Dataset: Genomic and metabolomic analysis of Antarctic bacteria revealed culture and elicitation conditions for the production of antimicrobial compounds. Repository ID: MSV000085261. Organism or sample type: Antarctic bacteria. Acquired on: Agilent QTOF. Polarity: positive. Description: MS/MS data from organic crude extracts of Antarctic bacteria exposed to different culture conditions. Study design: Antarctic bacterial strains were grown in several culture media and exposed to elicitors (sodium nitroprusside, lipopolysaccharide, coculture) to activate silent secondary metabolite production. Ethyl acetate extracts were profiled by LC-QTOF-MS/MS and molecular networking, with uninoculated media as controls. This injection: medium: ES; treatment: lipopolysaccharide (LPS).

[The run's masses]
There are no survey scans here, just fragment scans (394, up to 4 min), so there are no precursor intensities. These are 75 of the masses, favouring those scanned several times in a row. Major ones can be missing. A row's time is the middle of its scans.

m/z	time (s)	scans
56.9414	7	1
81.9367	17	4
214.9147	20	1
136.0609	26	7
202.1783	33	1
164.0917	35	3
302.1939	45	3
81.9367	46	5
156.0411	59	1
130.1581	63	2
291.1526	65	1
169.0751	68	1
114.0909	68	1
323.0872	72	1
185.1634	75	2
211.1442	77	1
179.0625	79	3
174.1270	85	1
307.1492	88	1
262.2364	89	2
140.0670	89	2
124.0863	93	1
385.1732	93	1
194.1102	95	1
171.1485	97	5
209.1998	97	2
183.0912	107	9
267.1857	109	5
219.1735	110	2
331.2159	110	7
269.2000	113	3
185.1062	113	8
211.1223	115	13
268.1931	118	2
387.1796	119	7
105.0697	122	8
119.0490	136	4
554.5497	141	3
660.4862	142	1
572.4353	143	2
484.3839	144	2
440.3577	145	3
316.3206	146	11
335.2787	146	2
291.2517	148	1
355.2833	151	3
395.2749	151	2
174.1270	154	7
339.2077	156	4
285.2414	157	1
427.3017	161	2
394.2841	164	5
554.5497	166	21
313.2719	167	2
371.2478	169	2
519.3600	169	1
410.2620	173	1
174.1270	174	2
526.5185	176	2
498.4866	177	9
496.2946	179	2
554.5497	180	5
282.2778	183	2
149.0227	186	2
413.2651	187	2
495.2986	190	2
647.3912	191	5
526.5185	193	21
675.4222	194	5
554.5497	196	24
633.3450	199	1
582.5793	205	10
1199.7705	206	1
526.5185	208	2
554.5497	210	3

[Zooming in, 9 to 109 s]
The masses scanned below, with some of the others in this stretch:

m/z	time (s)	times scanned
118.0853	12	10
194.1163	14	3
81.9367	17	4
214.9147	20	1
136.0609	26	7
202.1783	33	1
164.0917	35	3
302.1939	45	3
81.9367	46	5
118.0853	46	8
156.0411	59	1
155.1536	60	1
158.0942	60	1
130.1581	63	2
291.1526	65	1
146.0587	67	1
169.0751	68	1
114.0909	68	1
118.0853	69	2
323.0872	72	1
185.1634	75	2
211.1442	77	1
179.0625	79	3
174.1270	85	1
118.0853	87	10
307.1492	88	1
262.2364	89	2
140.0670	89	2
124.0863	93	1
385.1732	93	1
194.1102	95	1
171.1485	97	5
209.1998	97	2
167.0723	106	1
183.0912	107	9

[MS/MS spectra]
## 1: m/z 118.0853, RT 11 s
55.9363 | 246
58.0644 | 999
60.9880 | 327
Ion formula C5H12NO2+; adduct and structure open. Confidence 0.97. Class: Carboxylic acids and derivatives.
Peaks: 58.0644 C3H8N+ loss of C2H4O2

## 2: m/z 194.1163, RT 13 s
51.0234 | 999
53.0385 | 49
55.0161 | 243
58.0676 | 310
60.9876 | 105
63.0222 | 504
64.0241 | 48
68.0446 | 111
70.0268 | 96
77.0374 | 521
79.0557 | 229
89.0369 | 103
Best ion formula, uncertain: C11H16NO2+. Confidence 0.51.
Peaks: 51.0234 C4H3+; 53.0385 C4H5+; 55.0161 C3H3O+; 63.0222 C5H3+; 77.0374 C6H5+; 89.0369 C7H5+

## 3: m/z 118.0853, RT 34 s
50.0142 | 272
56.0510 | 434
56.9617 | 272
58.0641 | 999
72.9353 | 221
Ion formula C5H12NO2+; adduct and structure open. Confidence 0.98.
Peaks: 58.0641 C3H8N+ loss of C2H4O2

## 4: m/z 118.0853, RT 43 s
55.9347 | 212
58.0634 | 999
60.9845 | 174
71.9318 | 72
Ion formula C5H12NO2+; adduct and structure open. Confidence 0.97. Class: Carboxylic acids and derivatives.
Peaks: 58.0634 C3H8N+ loss of C2H4O2

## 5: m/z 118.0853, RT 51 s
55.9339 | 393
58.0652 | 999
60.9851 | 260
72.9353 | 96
Ion formula C5H12NO2+; adduct and structure open. Confidence 0.95.
Peaks: 58.0652 C3H8N+ loss of C2H4O2

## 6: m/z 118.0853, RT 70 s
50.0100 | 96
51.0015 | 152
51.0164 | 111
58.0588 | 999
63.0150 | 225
Best ion formula, uncertain: C5H12NO2+. Some main peaks are unassigned, so the spectrum may be mixed.

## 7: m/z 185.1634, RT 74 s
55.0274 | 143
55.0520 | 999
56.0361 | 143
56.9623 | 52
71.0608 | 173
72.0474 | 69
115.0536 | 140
Best ion formula, uncertain: C10H21N2O+. This scan alone may not settle the call. Some main peaks are unassigned, so the spectrum may be mixed.

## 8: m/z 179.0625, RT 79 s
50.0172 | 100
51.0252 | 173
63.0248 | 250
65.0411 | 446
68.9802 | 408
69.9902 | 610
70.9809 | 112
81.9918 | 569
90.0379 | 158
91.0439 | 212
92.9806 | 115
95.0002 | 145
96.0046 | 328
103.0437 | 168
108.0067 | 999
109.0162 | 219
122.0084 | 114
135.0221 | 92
Ion formula C9H11N2S+; adduct and structure open. This scan alone may not settle the call. Some main peaks are unassigned, so the spectrum may be mixed.

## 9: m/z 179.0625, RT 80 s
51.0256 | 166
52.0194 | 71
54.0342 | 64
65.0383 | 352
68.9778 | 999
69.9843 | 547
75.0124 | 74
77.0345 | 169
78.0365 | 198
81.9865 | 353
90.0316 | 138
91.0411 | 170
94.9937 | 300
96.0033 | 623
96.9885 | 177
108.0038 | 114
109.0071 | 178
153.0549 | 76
Tentatively N,N-dimethyl-1,3-benzothiazol-2-amine, CN(C)c1nc2ccccc2s1 (C9H10N2S, [M+H]+). Confidence 0.59.
Peaks: 52.0194 C3H2N+; 54.0342 C3H4N+; 65.0383 C5H5+; 68.9778 C3HS+; 94.9937 C5H3S+ loss of C4H8N2
Candidates for C9H10N2S [M+H]+, with the chance of each: N,N-dimethyl-1,3-benzothiazol-2-amine, CN(C)c1nc2ccccc2s1 (0.59); other (0.41)

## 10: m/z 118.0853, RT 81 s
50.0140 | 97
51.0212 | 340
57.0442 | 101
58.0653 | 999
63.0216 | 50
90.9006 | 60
Ion formula C5H12NO2+; adduct and structure open. This scan alone may not settle the call. Confidence 0.93.
Peaks: 51.0212 C4H3+; 58.0653 C3H8N+ loss of C2H4O2

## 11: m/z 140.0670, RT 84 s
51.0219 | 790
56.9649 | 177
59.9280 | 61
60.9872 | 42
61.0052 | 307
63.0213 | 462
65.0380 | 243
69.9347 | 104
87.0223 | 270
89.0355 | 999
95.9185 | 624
Best ion formula, uncertain: C5H11NNaO2+. This ion alone may not settle the call.

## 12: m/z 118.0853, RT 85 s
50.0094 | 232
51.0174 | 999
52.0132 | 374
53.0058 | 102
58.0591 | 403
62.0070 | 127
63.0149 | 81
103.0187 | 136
Ion formula C5H12NO2+; adduct and structure open. This scan alone may not settle the call. Some main peaks are unassigned, so the spectrum may be mixed.

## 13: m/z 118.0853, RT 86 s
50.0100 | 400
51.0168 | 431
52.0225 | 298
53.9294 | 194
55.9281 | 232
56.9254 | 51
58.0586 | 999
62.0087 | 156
Best ion formula, uncertain: C5H12NO2+. Some main peaks are unassigned, so the spectrum may be mixed.

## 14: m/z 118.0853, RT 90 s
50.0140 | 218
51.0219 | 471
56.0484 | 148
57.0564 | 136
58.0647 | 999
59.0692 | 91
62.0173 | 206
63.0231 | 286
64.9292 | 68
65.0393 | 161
Ion formula C5H12NO2+; adduct and structure open. Confidence 0.92.
Peaks: 51.0219 C4H3+; 56.0484 C3H6N+ loss of C2H6O2; 58.0647 C3H8N+ loss of C2H4O2; 65.0393 C5H5+ loss of 2 H2O + NH3

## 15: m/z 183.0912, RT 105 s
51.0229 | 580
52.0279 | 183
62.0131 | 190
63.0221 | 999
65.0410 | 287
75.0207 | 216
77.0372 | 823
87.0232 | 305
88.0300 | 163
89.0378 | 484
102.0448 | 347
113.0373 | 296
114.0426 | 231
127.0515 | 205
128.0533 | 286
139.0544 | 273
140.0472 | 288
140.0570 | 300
Ion C12H11N2+, likely [M+H]+ of C12H10N2; structure open. Confidence 0.97.
Peaks: 51.0229 C4H3+; 63.0221 C5H3+; 77.0372 C6H5+; 89.0378 C7H5+ loss of C5H6N2; 113.0373 C9H5+ loss of C3H6N2; 139.0544 C11H7+ loss of CH4N2
Candidates for C12H10N2 [M+H]+, with the chance of each: 5,10-dihydrophenazine, c1ccc2c(c1)Nc1ccccc1N2 (0.07); 9H-carbazol-3-amine, Nc1ccc2[nH]c3ccccc3c2c1 (0.05); other (0.88)

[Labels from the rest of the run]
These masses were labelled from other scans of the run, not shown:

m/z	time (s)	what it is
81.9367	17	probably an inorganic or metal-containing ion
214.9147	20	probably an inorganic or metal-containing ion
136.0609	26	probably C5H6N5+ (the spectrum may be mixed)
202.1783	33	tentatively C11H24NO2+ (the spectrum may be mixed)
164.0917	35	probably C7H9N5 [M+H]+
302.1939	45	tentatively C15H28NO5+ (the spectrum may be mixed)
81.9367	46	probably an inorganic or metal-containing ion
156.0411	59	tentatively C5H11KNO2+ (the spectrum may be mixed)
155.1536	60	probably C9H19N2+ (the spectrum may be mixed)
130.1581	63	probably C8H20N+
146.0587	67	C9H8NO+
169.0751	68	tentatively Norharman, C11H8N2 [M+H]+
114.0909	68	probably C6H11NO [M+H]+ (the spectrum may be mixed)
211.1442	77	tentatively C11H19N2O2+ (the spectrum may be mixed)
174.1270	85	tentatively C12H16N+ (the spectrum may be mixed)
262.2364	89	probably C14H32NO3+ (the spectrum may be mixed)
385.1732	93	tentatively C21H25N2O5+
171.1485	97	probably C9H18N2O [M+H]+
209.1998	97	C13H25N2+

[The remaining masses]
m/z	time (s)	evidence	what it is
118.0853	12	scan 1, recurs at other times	C5H12NO2+ (perhaps background, or a peak's tail)
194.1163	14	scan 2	tentatively C11H16NO2+
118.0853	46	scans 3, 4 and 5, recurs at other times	C5H12NO2+ (perhaps background, or a peak's tail)
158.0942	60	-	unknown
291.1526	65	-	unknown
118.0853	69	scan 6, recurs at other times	tentatively C5H12NO2+ (the spectrum may be mixed) (perhaps background, or a peak's tail)
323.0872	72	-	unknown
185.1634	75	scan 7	tentatively C10H21N2O+ (the spectrum may be mixed)
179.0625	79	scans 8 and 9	tentatively N,N-dimethyl-1,3-benzothiazol-2-amine, C9H10N2S [M+H]+, usually a lab contaminant
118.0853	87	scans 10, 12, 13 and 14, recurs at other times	probably C5H12NO2+ (perhaps background, or a peak's tail)
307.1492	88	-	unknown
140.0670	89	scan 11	tentatively C5H11NNaO2+
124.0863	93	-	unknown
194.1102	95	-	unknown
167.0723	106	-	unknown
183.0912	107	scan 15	probably C12H10N2 [M+H]+